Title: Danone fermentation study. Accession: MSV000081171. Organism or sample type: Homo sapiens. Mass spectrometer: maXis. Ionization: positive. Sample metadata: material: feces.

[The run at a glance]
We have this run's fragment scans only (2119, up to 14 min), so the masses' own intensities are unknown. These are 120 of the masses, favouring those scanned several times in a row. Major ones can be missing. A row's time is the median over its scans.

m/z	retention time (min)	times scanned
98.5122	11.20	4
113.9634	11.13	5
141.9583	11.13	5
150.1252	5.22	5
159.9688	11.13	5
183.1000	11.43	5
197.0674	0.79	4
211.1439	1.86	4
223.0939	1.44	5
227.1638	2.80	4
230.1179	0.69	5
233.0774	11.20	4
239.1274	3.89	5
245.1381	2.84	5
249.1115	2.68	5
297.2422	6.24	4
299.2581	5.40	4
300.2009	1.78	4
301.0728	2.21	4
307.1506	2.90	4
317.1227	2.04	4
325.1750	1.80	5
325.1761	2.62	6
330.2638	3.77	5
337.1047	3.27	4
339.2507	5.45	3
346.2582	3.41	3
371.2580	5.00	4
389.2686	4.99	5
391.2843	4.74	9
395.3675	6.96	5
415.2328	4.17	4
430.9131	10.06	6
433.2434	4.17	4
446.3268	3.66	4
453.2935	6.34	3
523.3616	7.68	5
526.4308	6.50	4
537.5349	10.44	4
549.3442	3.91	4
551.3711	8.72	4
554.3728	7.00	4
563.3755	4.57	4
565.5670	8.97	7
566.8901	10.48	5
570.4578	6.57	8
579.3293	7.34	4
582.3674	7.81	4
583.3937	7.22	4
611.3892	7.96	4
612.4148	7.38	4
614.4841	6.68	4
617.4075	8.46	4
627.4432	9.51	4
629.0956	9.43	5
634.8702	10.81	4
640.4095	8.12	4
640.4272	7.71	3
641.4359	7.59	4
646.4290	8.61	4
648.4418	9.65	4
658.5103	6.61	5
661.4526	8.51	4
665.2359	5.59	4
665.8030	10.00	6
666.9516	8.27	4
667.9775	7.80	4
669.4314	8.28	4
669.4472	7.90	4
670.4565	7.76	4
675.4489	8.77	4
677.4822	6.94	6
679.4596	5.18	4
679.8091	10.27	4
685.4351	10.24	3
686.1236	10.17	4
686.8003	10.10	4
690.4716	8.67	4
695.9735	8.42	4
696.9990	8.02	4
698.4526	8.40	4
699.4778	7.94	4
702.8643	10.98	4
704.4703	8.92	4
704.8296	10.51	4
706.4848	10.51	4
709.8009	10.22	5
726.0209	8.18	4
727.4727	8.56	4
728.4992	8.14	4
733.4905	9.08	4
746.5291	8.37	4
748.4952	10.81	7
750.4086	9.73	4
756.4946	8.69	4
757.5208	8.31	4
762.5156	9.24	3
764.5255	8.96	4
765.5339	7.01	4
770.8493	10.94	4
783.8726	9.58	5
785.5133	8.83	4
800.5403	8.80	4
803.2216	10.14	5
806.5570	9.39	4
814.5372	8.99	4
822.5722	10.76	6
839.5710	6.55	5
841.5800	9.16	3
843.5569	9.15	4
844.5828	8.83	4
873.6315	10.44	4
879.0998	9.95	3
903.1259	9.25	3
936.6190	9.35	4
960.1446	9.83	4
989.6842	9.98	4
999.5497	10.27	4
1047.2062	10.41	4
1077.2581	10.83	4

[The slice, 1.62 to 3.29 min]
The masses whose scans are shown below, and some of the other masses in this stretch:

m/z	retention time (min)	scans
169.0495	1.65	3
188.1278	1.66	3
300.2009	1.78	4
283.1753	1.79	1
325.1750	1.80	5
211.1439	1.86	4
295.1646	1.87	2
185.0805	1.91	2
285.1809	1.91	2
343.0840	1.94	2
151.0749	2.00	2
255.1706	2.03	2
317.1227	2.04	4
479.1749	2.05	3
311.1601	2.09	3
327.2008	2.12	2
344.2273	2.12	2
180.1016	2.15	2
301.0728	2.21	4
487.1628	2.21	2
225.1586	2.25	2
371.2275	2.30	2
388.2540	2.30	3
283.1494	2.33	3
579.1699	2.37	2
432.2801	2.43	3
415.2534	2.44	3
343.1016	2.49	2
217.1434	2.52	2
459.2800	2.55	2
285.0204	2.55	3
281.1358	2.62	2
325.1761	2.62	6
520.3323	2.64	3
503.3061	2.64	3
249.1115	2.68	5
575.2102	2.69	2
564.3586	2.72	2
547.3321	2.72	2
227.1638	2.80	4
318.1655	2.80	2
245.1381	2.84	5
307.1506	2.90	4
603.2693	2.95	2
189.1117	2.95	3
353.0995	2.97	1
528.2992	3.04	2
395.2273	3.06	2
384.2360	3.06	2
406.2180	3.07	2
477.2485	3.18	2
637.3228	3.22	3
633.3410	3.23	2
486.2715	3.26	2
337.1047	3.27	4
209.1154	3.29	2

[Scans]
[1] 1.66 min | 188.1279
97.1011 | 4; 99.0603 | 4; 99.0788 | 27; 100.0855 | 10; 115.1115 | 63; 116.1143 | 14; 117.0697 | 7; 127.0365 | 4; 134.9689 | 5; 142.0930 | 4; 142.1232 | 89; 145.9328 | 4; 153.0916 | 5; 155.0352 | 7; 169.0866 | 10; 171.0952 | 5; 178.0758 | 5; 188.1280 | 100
C9H18NO3+; most likely C9H17NO3 as [M+H]+. No structure assigned. This scan alone may not settle the call. Estimated probability 0.79.
Fragment ions: 97.1011 C7H13+; 115.1115 C7H15O+; 117.0697 C9H9+; 142.1232 C8H16NO+; 153.0916 C9H13O2+; 188.1280 C9H18NO3+ (precursor)

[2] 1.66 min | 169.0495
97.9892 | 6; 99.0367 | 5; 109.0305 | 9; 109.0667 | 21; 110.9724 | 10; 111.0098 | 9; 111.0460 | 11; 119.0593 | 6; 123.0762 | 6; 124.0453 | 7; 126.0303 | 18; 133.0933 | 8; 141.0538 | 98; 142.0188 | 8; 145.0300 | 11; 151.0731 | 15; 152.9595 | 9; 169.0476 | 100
Mass differences fit CO to 141.0538. Candidate ion formulas, none certain: C8H9O4+ 0.21.

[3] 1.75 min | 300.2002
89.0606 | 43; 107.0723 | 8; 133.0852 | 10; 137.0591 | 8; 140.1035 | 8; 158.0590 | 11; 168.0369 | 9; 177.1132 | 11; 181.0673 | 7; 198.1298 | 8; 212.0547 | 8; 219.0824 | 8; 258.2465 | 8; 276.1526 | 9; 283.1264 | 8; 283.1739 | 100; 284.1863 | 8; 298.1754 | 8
[M+NH4]+ of C12H26O7; best candidate, uncertain: Hexaethylene glycol, OCCOCCOCCOCCOCCOCCO. This scan alone may not settle the call. Estimated probability 0.53.
Fragment ions: 133.0852 C6H13O3+; 137.0591 C8H9O2+; 283.1739 C12H27O7+
Ranked candidates for C12H26O7 [M+NH4]+: Hexaethylene glycol, OCCOCCOCCOCCOCCOCCO, p=53%; something else, p=47%

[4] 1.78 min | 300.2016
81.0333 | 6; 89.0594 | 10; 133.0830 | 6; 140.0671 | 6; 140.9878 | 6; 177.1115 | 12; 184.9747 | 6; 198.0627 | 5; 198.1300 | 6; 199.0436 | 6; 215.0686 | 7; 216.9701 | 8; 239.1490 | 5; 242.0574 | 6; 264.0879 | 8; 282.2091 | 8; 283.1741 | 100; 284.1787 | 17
[M+NH4]+ of C12H26O7; best candidate, uncertain: Hexaethylene glycol, OCCOCCOCCOCCOCCOCCO. This scan alone may not settle the call. Estimated probability 0.54.
Fragment ions: 81.0333 C5H5O+; 89.0594 C4H9O2+; 239.1490 C10H23O6+; 283.1741 C12H27O7+
Ranked candidates for C12H26O7 [M+NH4]+: Hexaethylene glycol, OCCOCCOCCOCCOCCOCCO, p=54%; something else, p=46%

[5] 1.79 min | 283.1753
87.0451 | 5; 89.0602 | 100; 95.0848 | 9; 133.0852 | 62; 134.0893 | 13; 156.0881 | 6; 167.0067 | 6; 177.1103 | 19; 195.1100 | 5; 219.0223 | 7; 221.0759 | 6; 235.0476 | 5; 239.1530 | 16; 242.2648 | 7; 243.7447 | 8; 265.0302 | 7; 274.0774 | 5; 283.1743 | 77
Elutes with scan 3, and the two masses fit one molecule, C12H26O7, as [M+NH4]+ there and [M+H]+ here. [M+H]+ of C12H26O7; best candidate, uncertain: Hexaethylene glycol, OCCOCCOCCOCCOCCOCCO. Estimated probability 0.58. Class: Organooxygen compounds.
Fragment ions: 89.0602 C4H9O2+; 95.0848 C7H11+; 133.0852 C6H13O3+; 283.1743 C12H27O7+ (precursor)
Ranked candidates for C12H26O7 [M+H]+: Hexaethylene glycol, OCCOCCOCCOCCOCCOCCO, p=58%; something else, p=42%

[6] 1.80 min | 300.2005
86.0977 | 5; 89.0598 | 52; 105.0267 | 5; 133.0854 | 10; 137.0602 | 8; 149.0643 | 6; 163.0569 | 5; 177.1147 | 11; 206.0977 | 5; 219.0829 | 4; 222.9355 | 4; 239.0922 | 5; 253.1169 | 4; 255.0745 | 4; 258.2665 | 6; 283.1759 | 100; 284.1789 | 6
[M+NH4]+ of C12H26O7; best candidate, uncertain: Hexaethylene glycol, OCCOCCOCCOCCOCCOCCO. This scan alone may not settle the call. Estimated probability 0.54.
Fragment ions: 89.0598 C4H9O2+; 133.0854 C6H13O3+; 137.0602 C8H9O2+; 283.1759 C12H27O7+
Ranked candidates for C12H26O7 [M+NH4]+: Hexaethylene glycol, OCCOCCOCCOCCOCCOCCO, p=54%; something else, p=46%

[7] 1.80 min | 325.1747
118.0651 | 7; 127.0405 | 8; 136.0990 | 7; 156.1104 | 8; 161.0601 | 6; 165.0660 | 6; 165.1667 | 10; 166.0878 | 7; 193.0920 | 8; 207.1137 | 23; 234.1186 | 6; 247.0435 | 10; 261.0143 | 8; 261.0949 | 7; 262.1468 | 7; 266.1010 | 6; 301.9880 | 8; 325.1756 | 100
Mass differences fit C3H9N to 266.1010. By mass alone: 118.0651 C8H8N+.

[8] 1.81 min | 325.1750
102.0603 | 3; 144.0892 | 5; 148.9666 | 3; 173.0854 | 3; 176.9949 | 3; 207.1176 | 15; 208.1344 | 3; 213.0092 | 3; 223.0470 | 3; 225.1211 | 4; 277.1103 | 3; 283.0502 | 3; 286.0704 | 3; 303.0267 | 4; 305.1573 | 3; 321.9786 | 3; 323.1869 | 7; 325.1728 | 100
Unknown.

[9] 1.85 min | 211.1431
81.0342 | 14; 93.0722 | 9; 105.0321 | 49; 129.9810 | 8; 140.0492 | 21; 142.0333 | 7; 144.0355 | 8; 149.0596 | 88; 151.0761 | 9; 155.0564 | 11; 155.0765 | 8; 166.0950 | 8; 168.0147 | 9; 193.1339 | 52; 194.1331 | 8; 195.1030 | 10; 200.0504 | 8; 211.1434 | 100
Composition C11H19N2O2+; not identified further. This scan alone may not settle the call.

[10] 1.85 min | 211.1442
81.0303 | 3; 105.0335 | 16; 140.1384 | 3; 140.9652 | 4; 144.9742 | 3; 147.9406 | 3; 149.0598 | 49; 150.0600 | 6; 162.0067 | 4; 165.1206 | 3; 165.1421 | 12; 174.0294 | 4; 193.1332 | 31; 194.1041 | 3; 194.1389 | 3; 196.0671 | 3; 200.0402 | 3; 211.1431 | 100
Composition C11H19N2O2+; not identified further.

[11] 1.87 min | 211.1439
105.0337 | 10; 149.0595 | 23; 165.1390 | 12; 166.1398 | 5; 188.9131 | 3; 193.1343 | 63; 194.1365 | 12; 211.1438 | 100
Composition C11H19N2O2+; not identified further. This scan alone may not settle the call.

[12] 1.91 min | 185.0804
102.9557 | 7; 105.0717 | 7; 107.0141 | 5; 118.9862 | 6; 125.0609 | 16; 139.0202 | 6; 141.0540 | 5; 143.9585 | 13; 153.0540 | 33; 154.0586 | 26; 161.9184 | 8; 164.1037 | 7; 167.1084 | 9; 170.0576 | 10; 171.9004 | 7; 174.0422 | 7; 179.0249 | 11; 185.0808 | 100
C9H13O4+; most likely C9H12O4 as [M+H]+. No structure assigned.

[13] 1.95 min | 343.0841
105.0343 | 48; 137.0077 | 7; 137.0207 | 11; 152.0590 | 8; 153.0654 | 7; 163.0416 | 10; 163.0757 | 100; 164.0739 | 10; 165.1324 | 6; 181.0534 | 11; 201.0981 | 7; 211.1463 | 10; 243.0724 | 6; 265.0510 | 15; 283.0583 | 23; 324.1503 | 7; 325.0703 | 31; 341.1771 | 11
Best ion formula, uncertain: C18H16ClN2O3+. Estimated probability 0.61.
Fragment ions: 153.0654 C7H9N2O2+; 163.0757 C10H11O2+; 181.0534 C9H10ClN2+
Ranked candidates for C18H15ClN2O3 [M+H]+: CC(=O)OC1N=C(c2ccccc2)c2cc(Cl)ccc2N(C)C1=O, p=13%; COc1ccc(C(C)=O)cc1COc1ncnc2cc(Cl)ccc12, p=4%; COc1ccc(C(C)=O)cc1COc1ncnc2c(Cl)cccc12, p=4%; something else, p=79%

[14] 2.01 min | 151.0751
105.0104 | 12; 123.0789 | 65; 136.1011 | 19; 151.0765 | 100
C9H11O2+; most likely C9H10O2 as [M+H]+. No structure assigned.

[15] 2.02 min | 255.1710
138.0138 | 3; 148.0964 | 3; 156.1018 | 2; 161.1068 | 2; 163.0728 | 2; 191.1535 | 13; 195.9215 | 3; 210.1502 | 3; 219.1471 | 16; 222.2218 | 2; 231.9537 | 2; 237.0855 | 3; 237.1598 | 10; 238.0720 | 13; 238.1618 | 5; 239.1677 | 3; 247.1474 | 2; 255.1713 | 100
Best ion formula, uncertain: C13H23N2O3+. This scan alone may not settle the call.

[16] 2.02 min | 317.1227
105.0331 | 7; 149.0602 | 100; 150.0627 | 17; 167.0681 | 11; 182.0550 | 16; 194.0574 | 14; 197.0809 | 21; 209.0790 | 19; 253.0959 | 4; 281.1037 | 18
Best ion formula, uncertain: C14H21O8+. The call may need more than this one scan. Estimated probability 0.69.
Fragment ions: 105.0331 C7H5O+; 149.0602 C9H9O2+; 194.0574 C10H10O4+•; 197.0809 C10H13O4+

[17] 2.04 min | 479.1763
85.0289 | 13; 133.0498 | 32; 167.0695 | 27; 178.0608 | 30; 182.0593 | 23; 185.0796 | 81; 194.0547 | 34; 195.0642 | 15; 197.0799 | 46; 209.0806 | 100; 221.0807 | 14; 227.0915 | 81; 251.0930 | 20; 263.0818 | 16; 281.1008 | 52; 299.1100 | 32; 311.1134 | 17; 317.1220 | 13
[M+H]+ of C20H30O13; probably Kelampayoside A, COc1cc(OC2OC(COC3OCC(O)(CO)C3O)C(O)C(O)C2O)cc(OC)c1OC or a near isomer. Estimated probability 0.87. Class: Organooxygen compounds.
Fragment ions: 85.0289 C4H5O2+; 133.0498 C5H9O4+; 167.0695 C9H11O3+; 185.0796 C9H13O4+; 195.0642 C10H11O4+; 197.0799 C10H13O4+; 209.0806 C11H13O4+; 221.0807 C12H13O4+; 227.0915 C11H15O5+; 281.1008 C14H17O6+; 317.1220 C14H21O8+
Ranked candidates for C20H30O13 [M+H]+: Kelampayoside A, COc1cc(OC2OC(COC3OCC(O)(CO)C3O)C(O)C(O)C2O)cc(OC)c1OC, p=24%; COc1cc(OC2OC(COC3OCC(O)C(O)C3O)C(O)C(O)C2O)cc(OC)c1OC, p=3%; something else, p=73%

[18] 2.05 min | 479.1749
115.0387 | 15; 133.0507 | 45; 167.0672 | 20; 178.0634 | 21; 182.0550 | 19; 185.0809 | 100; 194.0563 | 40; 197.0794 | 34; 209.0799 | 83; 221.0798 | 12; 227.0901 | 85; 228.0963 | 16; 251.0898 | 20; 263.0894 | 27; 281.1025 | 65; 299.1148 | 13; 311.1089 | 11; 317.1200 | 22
[M+H]+ of C20H30O13; probably Kelampayoside A, COc1cc(OC2OC(COC3OCC(O)(CO)C3O)C(O)C(O)C2O)cc(OC)c1OC or a near isomer. Estimated probability 0.88.
Fragment ions: 115.0387 C5H7O3+; 185.0809 C9H13O4+; 194.0563 C10H10O4+•; 209.0799 C11H13O4+; 221.0798 C12H13O4+; 227.0901 C11H15O5+; 281.1025 C14H17O6+
Ranked candidates for C20H30O13 [M+H]+: Kelampayoside A, COc1cc(OC2OC(COC3OCC(O)(CO)C3O)C(O)C(O)C2O)cc(OC)c1OC, p=24%; COc1cc(OC2OC(COC3OCC(O)C(O)C3O)C(O)C(O)C2O)cc(OC)c1OC, p=3%; something else, p=73%

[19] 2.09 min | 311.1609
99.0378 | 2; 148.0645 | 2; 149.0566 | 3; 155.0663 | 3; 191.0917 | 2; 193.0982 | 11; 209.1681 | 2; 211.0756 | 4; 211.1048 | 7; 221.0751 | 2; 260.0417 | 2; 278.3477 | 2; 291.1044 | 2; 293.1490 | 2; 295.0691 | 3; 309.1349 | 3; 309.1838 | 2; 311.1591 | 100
Mass differences fit H2O to 293.1490.

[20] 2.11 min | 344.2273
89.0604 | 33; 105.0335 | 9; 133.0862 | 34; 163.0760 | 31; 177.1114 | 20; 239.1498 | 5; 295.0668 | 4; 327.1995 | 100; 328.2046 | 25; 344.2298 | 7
[M+NH4]+ of C14H30O8; best candidate, uncertain: heptaethylene glycol, OCCOCCOCCOCCOCCOCCOCCO. This scan alone may not settle the call. Estimated probability 0.52.
Fragment ions: 89.0604 C4H9O2+; 105.0335 C7H5O+; 133.0862 C6H13O3+; 163.0760 C10H11O2+; 177.1114 C8H17O4+; 327.1995 C14H31O8+; 344.2298 C14H34NO8+ (precursor)
Ranked candidates for C14H30O8 [M+NH4]+: heptaethylene glycol, OCCOCCOCCOCCOCCOCCOCCO, p=52%; something else, p=48%

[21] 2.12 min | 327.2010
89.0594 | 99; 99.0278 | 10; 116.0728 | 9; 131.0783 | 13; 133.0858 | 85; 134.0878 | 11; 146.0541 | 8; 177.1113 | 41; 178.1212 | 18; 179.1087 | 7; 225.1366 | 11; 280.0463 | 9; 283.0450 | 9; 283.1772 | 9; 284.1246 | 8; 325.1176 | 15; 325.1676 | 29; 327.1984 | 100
Comes out with scan 20, and the two masses fit one molecule, C14H30O8, as [M+NH4]+ there and [M+H]+ here. From this scan alone: By mass alone: 133.0858 C6H13O3+, 89.0594 C4H9O2+. Candidate ion formulas, none certain: C14H31O8+ 0.22.

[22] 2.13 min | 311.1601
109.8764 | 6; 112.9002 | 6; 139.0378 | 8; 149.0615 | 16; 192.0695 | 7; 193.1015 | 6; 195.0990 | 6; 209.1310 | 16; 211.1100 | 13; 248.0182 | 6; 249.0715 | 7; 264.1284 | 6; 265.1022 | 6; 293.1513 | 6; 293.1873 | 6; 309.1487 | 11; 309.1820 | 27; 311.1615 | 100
Unassigned.

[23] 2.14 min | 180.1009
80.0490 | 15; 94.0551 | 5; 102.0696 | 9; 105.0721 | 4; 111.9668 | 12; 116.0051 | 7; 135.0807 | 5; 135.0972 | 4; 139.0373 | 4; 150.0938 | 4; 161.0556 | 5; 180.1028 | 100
Composition C10H14NO2+; not identified further. This scan alone may not settle the call.

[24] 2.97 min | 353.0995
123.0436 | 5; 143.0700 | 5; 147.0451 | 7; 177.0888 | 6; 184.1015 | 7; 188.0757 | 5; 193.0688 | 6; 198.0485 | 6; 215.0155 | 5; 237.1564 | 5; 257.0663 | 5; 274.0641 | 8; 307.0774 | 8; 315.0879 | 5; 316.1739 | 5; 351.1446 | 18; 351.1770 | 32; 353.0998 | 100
By mass alone: 143.0700 C7H11O3+, 123.0436 C7H7O2+.

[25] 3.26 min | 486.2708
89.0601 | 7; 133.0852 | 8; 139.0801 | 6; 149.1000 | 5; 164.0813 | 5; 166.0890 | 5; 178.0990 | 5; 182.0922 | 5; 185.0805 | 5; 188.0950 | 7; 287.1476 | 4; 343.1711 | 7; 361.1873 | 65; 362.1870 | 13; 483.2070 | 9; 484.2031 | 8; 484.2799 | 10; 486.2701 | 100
By mass alone: 89.0601 C4H9O2+.

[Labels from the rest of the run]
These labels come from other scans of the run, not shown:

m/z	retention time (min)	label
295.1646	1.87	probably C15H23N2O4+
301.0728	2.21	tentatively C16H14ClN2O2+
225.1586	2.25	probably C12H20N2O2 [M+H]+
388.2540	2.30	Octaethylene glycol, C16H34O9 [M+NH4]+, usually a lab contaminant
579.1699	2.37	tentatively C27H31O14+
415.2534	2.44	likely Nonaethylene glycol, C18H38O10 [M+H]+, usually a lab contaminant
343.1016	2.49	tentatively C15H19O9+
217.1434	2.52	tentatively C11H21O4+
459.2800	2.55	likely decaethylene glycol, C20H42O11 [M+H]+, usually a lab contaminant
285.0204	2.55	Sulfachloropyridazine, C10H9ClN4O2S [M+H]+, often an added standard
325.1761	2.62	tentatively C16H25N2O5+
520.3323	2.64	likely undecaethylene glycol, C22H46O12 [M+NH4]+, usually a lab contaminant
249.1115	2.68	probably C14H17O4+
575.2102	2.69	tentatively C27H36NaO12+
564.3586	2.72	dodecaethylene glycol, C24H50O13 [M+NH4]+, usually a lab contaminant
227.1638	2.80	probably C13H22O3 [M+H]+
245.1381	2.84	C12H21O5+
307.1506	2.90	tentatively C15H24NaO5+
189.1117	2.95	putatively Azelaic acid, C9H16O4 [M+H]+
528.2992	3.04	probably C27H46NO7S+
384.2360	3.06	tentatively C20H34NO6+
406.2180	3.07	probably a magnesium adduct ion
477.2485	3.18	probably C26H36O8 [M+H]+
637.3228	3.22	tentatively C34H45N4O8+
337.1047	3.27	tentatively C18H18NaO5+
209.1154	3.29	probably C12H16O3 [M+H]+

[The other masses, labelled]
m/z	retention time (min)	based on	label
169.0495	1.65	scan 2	unassigned
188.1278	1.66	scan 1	probably C9H17NO3 [M+H]+
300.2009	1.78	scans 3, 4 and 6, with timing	probably [M+NH4]+ of the molecule that gives 283.1753 (tentatively Hexaethylene glycol), usually a lab contaminant
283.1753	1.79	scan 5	tentatively Hexaethylene glycol, C12H26O7 [M+H]+, usually a lab contaminant
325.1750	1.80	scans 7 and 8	unassigned
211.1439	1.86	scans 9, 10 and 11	probably C11H19N2O2+
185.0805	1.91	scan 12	probably C9H12O4 [M+H]+
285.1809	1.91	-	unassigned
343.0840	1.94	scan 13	tentatively C18H16ClN2O3+
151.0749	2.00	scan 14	probably C9H10O2 [M+H]+
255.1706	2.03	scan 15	tentatively C13H23N2O3+
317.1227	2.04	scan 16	tentatively C14H21O8+
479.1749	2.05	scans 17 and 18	likely Kelampayoside A or an isomer, C20H30O13 [M+H]+
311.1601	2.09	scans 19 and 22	unassigned
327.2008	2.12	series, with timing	probably [M+H]+ of the molecule that gives 344.2273 (tentatively heptaethylene glycol), usually a lab contaminant
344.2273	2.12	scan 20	tentatively heptaethylene glycol, C14H30O8 [M+NH4]+, usually a lab contaminant
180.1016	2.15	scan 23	probably C10H14NO2+
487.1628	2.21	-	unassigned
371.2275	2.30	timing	probably [M+H]+ of the molecule that gives 388.2540 (Octaethylene glycol), usually a lab contaminant
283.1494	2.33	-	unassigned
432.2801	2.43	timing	probably [M+NH4]+ of the molecule that gives 415.2534 (likely Nonaethylene glycol), usually a lab contaminant
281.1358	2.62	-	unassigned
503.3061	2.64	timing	probably [M+H]+ of the molecule that gives 520.3323 (likely undecaethylene glycol), usually a lab contaminant
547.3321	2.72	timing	probably [M+H]+ of the molecule that gives 564.3586 (dodecaethylene glycol), usually a lab contaminant
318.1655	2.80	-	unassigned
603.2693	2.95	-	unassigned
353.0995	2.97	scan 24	unassigned
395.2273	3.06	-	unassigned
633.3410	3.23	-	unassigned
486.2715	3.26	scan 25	unassigned

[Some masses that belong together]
- At 1.79 min, 2 masses probably come from one molecule, tentatively Hexaethylene glycol (C12H26O7), usually a lab contaminant: 283.1753 [M+H]+ and 300.2009 [M+NH4]+.
- At 2.12 min, 2 masses probably come from one molecule, tentatively heptaethylene glycol (C14H30O8), usually a lab contaminant: 344.2273 [M+NH4]+ and 327.2008 [M+H]+.
- At 2.30 min, 2 masses probably come from one molecule, Octaethylene glycol (C16H34O9), usually a lab contaminant: 388.2540 [M+NH4]+ and 371.2275 [M+H]+.
- At 2.44 min, 2 masses probably come from one molecule, likely Nonaethylene glycol (C18H38O10), usually a lab contaminant: 415.2534 [M+H]+ and 432.2801 [M+NH4]+.
- At 2.64 min, 2 masses probably come from one molecule, likely undecaethylene glycol (C22H46O12), usually a lab contaminant: 520.3323 [M+NH4]+ and 503.3061 [M+H]+.
- At 2.72 min, 2 masses probably come from one molecule, dodecaethylene glycol (C24H50O13), usually a lab contaminant: 564.3586 [M+NH4]+ and 547.3321 [M+H]+.